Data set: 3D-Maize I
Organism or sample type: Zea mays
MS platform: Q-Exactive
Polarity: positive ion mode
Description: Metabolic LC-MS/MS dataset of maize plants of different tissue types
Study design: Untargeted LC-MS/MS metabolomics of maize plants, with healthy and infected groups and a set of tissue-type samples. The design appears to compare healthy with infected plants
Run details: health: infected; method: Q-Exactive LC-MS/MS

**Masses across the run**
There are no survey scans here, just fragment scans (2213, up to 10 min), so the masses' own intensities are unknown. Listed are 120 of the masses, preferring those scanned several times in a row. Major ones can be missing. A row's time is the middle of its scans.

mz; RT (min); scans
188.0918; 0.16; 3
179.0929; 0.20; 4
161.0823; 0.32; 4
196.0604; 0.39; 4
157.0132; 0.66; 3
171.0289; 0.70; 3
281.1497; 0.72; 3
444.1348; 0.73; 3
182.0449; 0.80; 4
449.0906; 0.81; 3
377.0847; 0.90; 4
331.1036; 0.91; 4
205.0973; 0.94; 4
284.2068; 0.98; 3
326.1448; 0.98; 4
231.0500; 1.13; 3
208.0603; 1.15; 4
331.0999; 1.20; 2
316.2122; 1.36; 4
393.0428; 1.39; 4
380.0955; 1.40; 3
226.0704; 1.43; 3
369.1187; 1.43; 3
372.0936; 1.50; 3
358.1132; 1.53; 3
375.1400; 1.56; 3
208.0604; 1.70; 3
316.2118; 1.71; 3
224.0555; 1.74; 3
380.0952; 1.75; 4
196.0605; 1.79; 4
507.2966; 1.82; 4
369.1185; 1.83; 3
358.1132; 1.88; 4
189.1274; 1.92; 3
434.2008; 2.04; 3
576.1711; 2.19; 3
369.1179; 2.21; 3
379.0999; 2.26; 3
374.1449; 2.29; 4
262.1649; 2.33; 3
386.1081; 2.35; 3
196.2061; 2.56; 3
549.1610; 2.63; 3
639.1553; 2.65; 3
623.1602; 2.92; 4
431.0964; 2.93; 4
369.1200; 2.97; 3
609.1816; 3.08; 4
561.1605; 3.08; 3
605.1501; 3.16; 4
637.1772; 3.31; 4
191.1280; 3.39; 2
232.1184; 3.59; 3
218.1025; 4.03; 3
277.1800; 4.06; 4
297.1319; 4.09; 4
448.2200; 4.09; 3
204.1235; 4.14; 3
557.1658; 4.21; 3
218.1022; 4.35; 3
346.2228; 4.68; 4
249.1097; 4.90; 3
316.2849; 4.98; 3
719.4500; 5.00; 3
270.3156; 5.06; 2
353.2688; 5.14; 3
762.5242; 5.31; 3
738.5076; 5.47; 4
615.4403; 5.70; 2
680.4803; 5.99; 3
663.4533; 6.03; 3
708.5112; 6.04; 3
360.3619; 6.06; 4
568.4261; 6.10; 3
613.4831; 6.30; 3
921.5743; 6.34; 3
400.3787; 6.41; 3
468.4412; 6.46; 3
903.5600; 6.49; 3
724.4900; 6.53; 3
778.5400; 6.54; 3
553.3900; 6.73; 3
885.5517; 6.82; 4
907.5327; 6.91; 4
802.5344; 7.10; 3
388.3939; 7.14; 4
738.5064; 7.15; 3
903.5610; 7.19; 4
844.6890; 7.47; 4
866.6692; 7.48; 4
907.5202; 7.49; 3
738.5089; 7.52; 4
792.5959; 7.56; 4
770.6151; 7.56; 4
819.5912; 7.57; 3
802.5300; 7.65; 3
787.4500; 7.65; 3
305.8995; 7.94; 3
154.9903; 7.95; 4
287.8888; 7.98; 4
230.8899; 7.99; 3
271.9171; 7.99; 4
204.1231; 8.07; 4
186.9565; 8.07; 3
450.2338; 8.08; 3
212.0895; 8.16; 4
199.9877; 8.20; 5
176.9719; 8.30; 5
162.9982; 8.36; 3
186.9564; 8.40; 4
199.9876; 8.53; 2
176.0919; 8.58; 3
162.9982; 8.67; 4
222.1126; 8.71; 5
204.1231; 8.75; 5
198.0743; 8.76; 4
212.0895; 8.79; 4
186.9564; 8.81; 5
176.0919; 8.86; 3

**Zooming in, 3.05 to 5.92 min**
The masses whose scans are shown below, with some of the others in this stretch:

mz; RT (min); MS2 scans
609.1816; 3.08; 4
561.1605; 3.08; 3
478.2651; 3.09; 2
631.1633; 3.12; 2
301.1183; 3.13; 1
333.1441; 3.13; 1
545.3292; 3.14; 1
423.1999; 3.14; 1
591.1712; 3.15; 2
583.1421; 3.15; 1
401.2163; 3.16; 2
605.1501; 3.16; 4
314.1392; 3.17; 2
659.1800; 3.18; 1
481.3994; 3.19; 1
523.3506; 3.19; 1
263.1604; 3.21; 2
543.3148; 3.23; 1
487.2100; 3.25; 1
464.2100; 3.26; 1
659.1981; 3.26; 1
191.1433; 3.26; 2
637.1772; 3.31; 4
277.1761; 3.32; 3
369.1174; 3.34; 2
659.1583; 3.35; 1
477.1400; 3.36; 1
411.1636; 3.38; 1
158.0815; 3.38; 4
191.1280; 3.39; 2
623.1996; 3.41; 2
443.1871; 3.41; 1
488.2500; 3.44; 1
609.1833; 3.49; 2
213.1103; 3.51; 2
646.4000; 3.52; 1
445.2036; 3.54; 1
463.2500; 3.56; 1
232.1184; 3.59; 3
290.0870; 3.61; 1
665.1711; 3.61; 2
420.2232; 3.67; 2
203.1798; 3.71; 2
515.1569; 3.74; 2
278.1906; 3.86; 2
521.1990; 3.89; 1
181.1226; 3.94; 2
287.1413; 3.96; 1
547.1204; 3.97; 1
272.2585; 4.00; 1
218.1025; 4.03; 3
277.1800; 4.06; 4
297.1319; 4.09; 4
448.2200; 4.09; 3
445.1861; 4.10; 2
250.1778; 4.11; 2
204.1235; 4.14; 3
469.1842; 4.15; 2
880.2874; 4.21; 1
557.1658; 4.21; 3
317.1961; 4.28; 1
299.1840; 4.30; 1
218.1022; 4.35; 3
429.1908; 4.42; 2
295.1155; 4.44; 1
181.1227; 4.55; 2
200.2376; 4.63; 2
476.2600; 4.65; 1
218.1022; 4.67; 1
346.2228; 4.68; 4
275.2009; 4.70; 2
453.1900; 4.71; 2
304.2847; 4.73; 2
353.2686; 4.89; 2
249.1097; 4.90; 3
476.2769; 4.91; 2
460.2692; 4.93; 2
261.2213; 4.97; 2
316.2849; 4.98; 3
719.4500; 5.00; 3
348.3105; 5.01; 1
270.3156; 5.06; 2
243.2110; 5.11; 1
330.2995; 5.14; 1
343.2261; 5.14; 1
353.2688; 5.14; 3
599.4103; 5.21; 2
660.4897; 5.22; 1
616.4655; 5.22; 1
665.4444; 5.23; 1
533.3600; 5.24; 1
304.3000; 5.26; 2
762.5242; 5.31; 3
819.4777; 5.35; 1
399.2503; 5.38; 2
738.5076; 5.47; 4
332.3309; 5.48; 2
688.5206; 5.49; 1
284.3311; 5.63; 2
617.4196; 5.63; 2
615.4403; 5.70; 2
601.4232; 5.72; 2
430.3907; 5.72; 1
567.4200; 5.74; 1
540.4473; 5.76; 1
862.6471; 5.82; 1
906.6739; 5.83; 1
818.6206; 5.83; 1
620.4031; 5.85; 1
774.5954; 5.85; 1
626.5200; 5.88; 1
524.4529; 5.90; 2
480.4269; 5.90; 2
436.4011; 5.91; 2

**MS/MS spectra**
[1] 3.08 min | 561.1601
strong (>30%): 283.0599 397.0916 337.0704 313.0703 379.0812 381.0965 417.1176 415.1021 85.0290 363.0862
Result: [M+H]+ of C27H28O13: cassiaoccidentalin A, CC1OC(c2c(O)cc3oc(-c4ccc(O)cc4)cc(=O)c3c2O)C(OC2OC(C)C(O)C(O)C2O)C(=O)C1O, or an isomer much like it. (p = 0.91). Class: Flavonoids.
Ranked candidates for C27H28O13 [M+H]+: cassiaoccidentalin A, CC1OC(c2c(O)cc3oc(-c4ccc(O)cc4)cc(=O)c3c2O)C(OC2OC(C)C(O)C(O)C2O)C(=O)C1O: 17%; CC1OC(c2c(O)cc(O)c3c(=O)cc(-c4ccc(O)cc4)oc23)C(OC2OC(C)C(O)C(O)C2O)C(=O)C1O: 4%; something else: 79%

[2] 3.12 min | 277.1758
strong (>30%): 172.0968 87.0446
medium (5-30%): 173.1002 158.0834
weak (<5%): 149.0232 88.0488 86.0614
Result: Ion formula probably C12H25N2O5+. (p = 0.90)

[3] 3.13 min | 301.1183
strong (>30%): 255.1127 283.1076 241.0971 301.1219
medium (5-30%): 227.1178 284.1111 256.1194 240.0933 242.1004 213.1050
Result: Neutral losses: H2O to 283.1076, CH2O2 to 255.1127, C2H4O2 to 241.0971, C2H2O3 to 227.1178. C16H17N2O4+; most likely C16H16N2O4 as [M+H]+. No structure assigned. (p = 0.88)

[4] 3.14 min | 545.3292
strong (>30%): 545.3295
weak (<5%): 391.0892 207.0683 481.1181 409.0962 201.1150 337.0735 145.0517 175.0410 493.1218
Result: No confident formula. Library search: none.

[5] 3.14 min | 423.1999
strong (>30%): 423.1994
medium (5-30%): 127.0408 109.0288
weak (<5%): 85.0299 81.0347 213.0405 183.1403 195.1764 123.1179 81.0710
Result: The ion is C20H32NaO8+. Another ion of the same compound would help confirm this.

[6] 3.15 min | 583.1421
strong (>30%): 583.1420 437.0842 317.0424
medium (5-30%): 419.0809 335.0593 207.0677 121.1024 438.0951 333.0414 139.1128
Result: Comes out with scan 1, and the two masses fit one molecule, C27H28O13, as [M+H]+ there and [M+Na]+ here. So this ion is probably C27H28NaO13+.
Ranked candidates for C27H28O13 [M+Na]+: Apimaysin, CC1OC(c2c(O)cc3oc(-c4ccc(O)cc4)cc(=O)c3c2O)C(OC2OC(C)C(O)C(O)C2O)C(O)C1=O: 28%; CC1OC(c2c(O)cc(O)c3c(=O)cc(-c4ccc(O)cc4)oc23)C(OC2OC(C)C(O)C(O)C2O)C(O)C1=O (in silico): 6%; something else: 66%

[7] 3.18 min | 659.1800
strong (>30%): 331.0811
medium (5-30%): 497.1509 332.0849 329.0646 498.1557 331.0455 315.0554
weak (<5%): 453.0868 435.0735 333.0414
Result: Ion formula probably C26H36NaO18+. (p = 0.51)

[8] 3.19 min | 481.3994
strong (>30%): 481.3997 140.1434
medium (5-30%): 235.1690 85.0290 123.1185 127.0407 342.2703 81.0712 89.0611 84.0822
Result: C28H53N2O4+; most likely C28H52N2O4 as [M+H]+. No structure assigned. A better scan would help confirm this. (p = 0.79).
Ranked candidates for C28H52N2O4 [M+H]+: Bis(2,2,6,6-tetramethyl-4-piperidyl)sebacate, CC1(C)CC(OC(=O)CCCCCCCCC(=O)OC2CC(C)(C)NC(C)(C)C2)CC(C)(C)N1: 20%; bis(2,2,6,6-tetramethylpiperidin-3-yl) decanedioate, CC1(C)CCC(OC(=O)CCCCCCCCC(=O)OC2CCC(C)(C)NC2(C)C)C(C)(C)N1: 4%; something else: 76%

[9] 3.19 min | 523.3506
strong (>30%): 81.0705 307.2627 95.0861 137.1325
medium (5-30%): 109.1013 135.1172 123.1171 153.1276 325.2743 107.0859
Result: Low-mass fragments fit 137.1325 C10H17+, 135.1172 C10H15+, 109.1013 C8H13+, 95.0861 C7H11+, 81.0705 C6H9+. No confident formula. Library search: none.

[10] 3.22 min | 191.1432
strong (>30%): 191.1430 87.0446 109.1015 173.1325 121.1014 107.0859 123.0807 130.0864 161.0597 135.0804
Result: Neutral losses: H2O to 173.1325, C4H8 to 135.0804, C5H8 to 123.0807. The ion is C13H19O+. (p = 1.00).
Ranked candidates for C13H18O [M+H]+: 4-(2,6,6-trimethylcyclohex-2-en-1-ylidene)but-3-en-2-one, CC(=O)C=C=C1C(C)=CCCC1(C)C: 32%; 4-[(E)-but-2-enylidene]-3,5,5-trimethylcyclohex-2-en-1-one, CC=CC=C1C(C)=CC(=O)CC1(C)C: 7%; something else: 61%

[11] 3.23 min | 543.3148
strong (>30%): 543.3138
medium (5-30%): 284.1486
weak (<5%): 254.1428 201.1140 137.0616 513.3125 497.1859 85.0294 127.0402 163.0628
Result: Ion formula probably C26H48NaO10+. A better scan would help confirm this.

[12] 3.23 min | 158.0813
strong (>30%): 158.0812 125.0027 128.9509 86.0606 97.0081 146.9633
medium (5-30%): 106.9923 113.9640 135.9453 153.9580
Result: The ion is C7H12NO3+. Another ion of the same compound would help confirm this. Some main peaks are unassigned, so the spectrum may be mixed.

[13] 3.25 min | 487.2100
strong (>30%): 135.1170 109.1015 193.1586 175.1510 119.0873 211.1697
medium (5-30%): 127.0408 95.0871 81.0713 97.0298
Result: Low-mass fragments fit 135.1170 C10H15+, 109.1015 C8H13+. No confident formula. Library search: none.

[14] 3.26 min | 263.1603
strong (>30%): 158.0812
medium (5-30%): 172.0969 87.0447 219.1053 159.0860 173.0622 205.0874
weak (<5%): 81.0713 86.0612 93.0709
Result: Neutral losses: C3H9NO2 to 172.0969. Ion formula probably C11H23N2O5+. Another ion of the same compound would help confirm this. (p = 0.76)

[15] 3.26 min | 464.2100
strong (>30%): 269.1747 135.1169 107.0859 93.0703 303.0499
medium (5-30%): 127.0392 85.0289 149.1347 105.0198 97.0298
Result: Low-mass fragments fit 135.1169 C10H15+, 107.0859 C8H11+, 93.0703 C7H9+, 85.0289 C4H5O2+. No confident formula. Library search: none.

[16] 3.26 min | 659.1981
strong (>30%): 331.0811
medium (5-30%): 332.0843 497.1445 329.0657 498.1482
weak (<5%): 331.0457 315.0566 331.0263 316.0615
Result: Neutral losses: C6H10O5 to 497.1445. Ranked ion formulas (unconfirmed): C24H39N2O17S+, score 0.08. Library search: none.

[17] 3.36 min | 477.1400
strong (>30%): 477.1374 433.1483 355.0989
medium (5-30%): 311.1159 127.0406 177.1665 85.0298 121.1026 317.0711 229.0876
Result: No confident formula. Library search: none.

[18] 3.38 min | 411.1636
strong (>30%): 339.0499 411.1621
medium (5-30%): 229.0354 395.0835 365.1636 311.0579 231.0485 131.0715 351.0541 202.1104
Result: Ion formula probably C18H28NaO9+. Another ion of the same compound would help confirm this.

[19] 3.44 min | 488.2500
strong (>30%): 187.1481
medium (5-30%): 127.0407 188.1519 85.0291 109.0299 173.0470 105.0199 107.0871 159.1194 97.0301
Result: C23H38NO10+; most likely C23H34O10 as [M+NH4]+. No structure assigned. (p = 0.72)

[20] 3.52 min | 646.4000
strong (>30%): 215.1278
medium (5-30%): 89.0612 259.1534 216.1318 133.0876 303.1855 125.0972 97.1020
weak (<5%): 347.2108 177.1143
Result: Low-mass fragments fit 125.0972 C8H13O+, 97.1020 C7H13+. No confident formula. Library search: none.

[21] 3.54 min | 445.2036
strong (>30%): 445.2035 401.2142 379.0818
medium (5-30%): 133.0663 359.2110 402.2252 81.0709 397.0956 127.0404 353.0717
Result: Neutral losses: CO2 to 401.2142. Low-mass fragments fit 81.0709 C6H9+. No confident formula. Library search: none.

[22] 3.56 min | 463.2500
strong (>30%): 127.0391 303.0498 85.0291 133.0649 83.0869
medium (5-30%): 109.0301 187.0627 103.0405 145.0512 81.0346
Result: Low-mass fragments fit 85.0291 C4H5O2+. No confident formula. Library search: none.

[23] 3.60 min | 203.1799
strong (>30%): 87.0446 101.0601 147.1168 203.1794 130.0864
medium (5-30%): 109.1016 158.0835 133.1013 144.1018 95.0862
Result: Neutral losses: C4H8 to 147.1168. The ion is C15H23+. Some main peaks are unassigned, so the spectrum may be mixed.

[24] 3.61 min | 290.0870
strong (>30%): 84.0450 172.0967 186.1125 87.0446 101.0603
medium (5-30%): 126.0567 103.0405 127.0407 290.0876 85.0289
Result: Ion formula probably C11H16NO8+. (p = 0.76)

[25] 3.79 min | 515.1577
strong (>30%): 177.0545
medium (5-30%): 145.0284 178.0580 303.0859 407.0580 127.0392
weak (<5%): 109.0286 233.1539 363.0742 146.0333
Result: C26H27O11+; most likely C26H26O11 as [M+H]+. No structure assigned. (p = 0.71). Class: Cinnamic acids and derivatives.
Ranked candidates for C26H28O12 [M+H-H2O]+: COc1cc(C=CC(=O)OC2C(O)C(O)C(O)C(OC(=O)C=Cc3ccc(O)c(OC)c3)C2O)ccc1O: 9%; COc1cc(C=CC(=O)OC2C(O)C(O)C(OC(=O)C=Cc3ccc(O)c(OC)c3)C(O)C2O)ccc1O: 6%; something else: 85%

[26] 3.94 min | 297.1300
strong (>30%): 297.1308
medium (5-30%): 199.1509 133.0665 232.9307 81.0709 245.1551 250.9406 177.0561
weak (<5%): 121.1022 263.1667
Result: Ion formula probably C13H22NaO6+. This spectrum alone may not be enough to confirm it.

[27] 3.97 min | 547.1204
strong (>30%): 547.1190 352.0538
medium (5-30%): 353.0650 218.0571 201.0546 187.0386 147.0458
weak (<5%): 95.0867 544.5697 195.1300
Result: C27H24NaO11+; most likely C27H24O11 as [M+Na]+. No structure assigned. A better scan would help confirm this. (p = 0.90)

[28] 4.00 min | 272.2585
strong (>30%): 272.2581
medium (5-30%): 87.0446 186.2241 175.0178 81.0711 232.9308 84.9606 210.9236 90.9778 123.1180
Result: The ion is C16H34NO2+.

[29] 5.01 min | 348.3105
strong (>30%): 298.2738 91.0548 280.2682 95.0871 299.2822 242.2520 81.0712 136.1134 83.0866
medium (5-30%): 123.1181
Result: Ion formula probably C19H42NO4+.

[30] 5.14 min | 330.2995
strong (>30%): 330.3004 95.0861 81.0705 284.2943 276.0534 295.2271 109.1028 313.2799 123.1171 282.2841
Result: Neutral losses: CH2O2 to 284.2943. The ion is C19H40NO3+.

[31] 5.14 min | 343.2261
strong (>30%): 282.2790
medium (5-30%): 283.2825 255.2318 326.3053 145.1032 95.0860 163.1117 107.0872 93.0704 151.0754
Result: The ion is C22H31O3+. A better scan would help confirm this. Some main peaks are unassigned, so the spectrum may be mixed.

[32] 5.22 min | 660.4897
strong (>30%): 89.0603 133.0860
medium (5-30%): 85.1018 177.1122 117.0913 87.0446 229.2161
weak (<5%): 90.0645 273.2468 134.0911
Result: Tentatively CCCCCCCCCCOCCOCCOCCOCCOCCOCCOCCOCCOCCOCCOCCO or a related isomer (C32H66O12, [M+NH4]+). (p = 0.58) Class: Organooxygen compounds.

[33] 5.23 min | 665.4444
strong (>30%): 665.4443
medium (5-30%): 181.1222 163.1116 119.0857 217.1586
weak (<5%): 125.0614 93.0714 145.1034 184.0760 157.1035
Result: Elutes with scan 32, and together they fit one molecule, C32H66O12, as [M+NH4]+ there and [M+Na]+ here. So this ion is probably C32H66NaO12+.

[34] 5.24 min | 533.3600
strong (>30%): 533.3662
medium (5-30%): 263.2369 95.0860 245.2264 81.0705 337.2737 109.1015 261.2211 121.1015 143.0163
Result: Low-mass fragments fit 121.1015 C9H13+, 109.1015 C8H13+, 95.0860 C7H11+, 81.0705 C6H9+. Ranked ion formulas (unconfirmed): C30H49N2O6+, score 0.24. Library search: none.

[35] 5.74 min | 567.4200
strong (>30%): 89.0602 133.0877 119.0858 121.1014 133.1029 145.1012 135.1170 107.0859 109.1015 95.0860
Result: C40H55O2+; most likely C40H54O2 as [M+H]+. No structure assigned. (p = 0.98)

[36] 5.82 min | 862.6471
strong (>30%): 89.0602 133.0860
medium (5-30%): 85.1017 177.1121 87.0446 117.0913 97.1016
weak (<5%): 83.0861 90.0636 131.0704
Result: C43H92NO15+; most likely C43H88O15 as [M+NH4]+. No structure assigned. (p = 0.96)

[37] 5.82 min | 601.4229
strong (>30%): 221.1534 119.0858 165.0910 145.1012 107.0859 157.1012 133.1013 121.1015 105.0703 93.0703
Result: The ion is C40H57O4+. (p = 0.98)

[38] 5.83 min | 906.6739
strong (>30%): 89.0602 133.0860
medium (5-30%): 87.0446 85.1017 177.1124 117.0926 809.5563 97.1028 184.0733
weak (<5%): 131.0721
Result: C45H96NO16+; most likely C45H92O16 as [M+NH4]+. No structure assigned. (p = 0.93).
Ranked candidates for C45H92O16 [M+NH4]+: CCCCCCCCCCCCCCCOCCOCCOCCOCCOCCOCCOCCOCCOCCOCCOCCOCCOCCOCCOCCO: 22%; something else: 78%

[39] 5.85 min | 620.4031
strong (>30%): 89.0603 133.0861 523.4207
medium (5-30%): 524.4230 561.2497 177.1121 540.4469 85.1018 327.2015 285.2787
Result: Neutral losses: SO3 to 540.4469. Likely CCCCCCCCCCCCCCOCCOCCOCCOCCOCCOCCOCCOS(=O)(=O)O or a close isomer (C28H58O11S, [M+NH4]+). (p = 0.70) Class: Organic sulfuric acids and derivatives.

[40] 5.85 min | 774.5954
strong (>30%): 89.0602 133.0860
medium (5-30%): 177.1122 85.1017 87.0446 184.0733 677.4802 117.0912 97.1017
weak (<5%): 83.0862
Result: C39H84NO13+; most likely C39H80O13 as [M+NH4]+. No structure assigned. (p = 0.98).
Ranked candidates for C39H80O13 [M+NH4]+: CCCCCCCCCCCCCCCOCCOCCOCCOCCOCCOCCOCCOCCOCCOCCOCCOCCO: 49%; something else: 51%

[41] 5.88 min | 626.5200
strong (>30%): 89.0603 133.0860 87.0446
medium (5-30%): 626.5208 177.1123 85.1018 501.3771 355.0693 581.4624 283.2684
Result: C33H72NO9+; most likely C33H68O9 as [M+NH4]+. No structure assigned. (p = 0.94).
Ranked candidates for C33H68O9 [M+NH4]+: CCCCCCCCCCCCCCCCCOCCOCCOCCOCCOCCOCCOCCOCCO: 44%; CCCCCCCCCCCCCCCOCCOCCOCCOCCOCCOCCOCCOCCOCC: 3%; something else: 53%

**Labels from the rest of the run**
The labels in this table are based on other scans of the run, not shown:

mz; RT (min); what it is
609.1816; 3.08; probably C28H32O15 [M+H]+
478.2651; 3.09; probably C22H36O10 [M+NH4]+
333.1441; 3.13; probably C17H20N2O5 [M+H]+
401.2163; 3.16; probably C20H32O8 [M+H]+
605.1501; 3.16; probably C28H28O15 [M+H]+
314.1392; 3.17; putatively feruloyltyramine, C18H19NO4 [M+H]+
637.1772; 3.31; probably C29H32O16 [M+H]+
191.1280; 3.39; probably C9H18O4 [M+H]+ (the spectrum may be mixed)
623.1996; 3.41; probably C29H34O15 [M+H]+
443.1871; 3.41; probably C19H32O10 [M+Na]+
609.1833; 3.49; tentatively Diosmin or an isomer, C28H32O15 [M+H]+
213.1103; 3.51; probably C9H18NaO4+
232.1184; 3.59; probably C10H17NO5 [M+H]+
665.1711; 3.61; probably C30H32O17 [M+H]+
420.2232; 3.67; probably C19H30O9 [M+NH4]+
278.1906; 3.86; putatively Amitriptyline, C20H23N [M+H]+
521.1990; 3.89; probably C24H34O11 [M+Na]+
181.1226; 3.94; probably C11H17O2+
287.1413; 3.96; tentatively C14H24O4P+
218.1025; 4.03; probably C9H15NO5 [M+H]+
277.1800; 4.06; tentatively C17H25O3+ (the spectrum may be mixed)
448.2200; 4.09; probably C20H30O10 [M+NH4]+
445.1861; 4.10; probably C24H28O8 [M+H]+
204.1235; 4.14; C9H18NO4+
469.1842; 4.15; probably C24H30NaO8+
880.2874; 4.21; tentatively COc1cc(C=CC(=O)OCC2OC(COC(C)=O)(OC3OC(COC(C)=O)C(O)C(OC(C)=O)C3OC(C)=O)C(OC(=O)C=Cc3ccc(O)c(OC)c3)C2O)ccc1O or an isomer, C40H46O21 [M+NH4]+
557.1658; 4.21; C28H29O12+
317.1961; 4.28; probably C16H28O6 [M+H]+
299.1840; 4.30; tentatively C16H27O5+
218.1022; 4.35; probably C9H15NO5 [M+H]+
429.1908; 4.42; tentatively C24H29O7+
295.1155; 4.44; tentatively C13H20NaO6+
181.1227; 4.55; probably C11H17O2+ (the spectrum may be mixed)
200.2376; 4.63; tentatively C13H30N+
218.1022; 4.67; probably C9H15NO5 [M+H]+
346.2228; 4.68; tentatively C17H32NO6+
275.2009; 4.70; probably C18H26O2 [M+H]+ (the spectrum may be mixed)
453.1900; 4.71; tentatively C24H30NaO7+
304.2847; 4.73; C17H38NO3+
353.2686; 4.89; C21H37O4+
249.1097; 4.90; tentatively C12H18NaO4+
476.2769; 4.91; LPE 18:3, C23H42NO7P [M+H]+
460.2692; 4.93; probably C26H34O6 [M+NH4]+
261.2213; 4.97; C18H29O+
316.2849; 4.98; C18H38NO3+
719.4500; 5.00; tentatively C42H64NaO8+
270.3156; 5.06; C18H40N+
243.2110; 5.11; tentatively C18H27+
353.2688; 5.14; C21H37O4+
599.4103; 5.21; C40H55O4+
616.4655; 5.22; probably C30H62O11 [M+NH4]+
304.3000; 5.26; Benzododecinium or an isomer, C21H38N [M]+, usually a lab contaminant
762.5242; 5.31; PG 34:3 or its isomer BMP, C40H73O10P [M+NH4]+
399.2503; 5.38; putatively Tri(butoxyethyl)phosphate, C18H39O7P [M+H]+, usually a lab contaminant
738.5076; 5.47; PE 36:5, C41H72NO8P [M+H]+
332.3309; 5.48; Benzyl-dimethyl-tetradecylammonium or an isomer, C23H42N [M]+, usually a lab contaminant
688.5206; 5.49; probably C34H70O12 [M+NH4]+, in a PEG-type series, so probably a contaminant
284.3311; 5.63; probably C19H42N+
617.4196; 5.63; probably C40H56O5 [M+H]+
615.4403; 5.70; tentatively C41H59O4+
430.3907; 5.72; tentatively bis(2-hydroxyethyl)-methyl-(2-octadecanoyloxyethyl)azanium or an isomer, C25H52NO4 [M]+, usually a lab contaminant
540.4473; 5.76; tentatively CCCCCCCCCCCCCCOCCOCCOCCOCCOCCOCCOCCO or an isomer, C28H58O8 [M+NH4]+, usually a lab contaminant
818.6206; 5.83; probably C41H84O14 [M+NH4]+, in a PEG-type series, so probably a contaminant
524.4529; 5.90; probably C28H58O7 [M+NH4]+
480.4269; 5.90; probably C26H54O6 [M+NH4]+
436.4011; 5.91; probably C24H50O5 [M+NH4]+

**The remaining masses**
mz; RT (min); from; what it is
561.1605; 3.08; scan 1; cassiaoccidentalin A or an isomer, C27H28O13 [M+H]+
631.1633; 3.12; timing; probably [M+Na]+ of the molecule that gives 609.1816 (C28H32O15)
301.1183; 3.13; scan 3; probably C16H16N2O4 [M+H]+
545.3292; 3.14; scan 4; not assigned
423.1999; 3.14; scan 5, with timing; probably [M+Na]+ of the molecule that gives 401.2163 (C20H32O8)
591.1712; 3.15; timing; probably [M+H-H2O]+ of the molecule that gives 609.1816 (C28H32O15)
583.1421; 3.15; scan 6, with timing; probably [M+Na]+ of the molecule that gives 561.1605 (cassiaoccidentalin A or an isomer)
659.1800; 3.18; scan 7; tentatively C26H36NaO18+
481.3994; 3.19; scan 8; probably C28H52N2O4 [M+H]+
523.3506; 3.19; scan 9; not assigned
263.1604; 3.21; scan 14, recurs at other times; tentatively C11H23N2O5+ (perhaps background, or a peak's tail)
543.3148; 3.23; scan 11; tentatively C26H48NaO10+
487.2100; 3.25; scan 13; not assigned
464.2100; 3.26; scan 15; not assigned
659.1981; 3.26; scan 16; not assigned
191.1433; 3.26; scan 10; C13H19O+
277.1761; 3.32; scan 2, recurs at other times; tentatively C12H25N2O5+ (perhaps background, or a peak's tail)
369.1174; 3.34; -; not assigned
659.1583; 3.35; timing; probably [M+Na]+ of the molecule that gives 637.1772 (C29H32O16)
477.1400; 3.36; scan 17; not assigned
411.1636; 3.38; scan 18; tentatively C18H28NaO9+
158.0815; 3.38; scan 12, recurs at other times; probably C7H12NO3+ (the spectrum may be mixed) (perhaps background, or a peak's tail)
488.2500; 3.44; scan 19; probably C23H34O10 [M+NH4]+
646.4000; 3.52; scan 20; not assigned
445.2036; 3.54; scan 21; not assigned
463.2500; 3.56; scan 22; not assigned
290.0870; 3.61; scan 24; tentatively C11H16NO8+
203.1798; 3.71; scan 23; probably C15H23+ (the spectrum may be mixed)
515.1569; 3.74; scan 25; probably C26H26O11 [M+H]+
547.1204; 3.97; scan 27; probably C27H24O11 [M+Na]+
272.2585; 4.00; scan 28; probably C16H34NO2+
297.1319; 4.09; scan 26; tentatively C13H22NaO6+
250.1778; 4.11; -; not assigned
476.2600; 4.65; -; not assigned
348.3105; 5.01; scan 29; tentatively C19H42NO4+
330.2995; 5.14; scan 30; probably C19H40NO3+
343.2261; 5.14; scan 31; probably C22H31O3+ (the spectrum may be mixed)
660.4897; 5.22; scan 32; tentatively CCCCCCCCCCOCCOCCOCCOCCOCCOCCOCCOCCOCCOCCOCCO or an isomer, C32H66O12 [M+NH4]+, usually a lab contaminant
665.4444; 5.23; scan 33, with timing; probably [M+Na]+ of the molecule that gives 660.4897 (tentatively CCCCCCCCCCOCCOCCOCCOCCOCCOCCOCCOCCOCCOCCOCCO or an isomer), usually a lab contaminant
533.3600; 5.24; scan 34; not assigned
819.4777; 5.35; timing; probably [2M+Na]+ of the molecule that gives 399.2503 (putatively Tri(butoxyethyl)phosphate), usually a lab contaminant
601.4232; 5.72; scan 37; C40H57O4+
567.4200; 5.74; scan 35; probably C40H54O2 [M+H]+
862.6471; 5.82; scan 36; probably C43H88O15 [M+NH4]+, in a PEG-type series, so probably a contaminant
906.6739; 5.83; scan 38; probably C45H92O16 [M+NH4]+, in a PEG-type series, so probably a contaminant
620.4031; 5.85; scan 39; likely CCCCCCCCCCCCCCOCCOCCOCCOCCOCCOCCOCCOS(=O)(=O)O or an isomer, C28H58O11S [M+NH4]+, usually a lab contaminant
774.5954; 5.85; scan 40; probably C39H80O13 [M+NH4]+, in a PEG-type series, so probably a contaminant
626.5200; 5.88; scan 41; probably C33H68O9 [M+NH4]+

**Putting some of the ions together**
- At 3.08 min, 3 masses probably come from one molecule, C28H32O15: 609.1816 [M+H]+, 631.1633 [M+Na]+ and 591.1712 [M+H-H2O]+.
- At 3.08 min, 2 masses probably come from one molecule, cassiaoccidentalin A or an isomer (C27H28O13): 561.1605 [M+H]+ and 583.1421 [M+Na]+.
- At 3.16 min, 2 masses probably come from one molecule, C20H32O8: 401.2163 [M+H]+ and 423.1999 [M+Na]+.
- At 3.31 min, 2 masses probably come from one molecule, C29H32O16: 637.1772 [M+H]+ and 659.1583 [M+Na]+.
- At 5.22 min, 2 masses probably come from one molecule, tentatively CCCCCCCCCCOCCOCCOCCOCCOCCOCCOCCOCCOCCOCCOCCO or an isomer (C32H66O12), usually a lab contaminant: 660.4897 [M+NH4]+ and 665.4444 [M+Na]+.
- At 5.38 min, 2 masses probably come from one molecule, putatively Tri(butoxyethyl)phosphate (C18H39O7P), usually a lab contaminant: 399.2503 [M+H]+ and 819.4777 [2M+Na]+.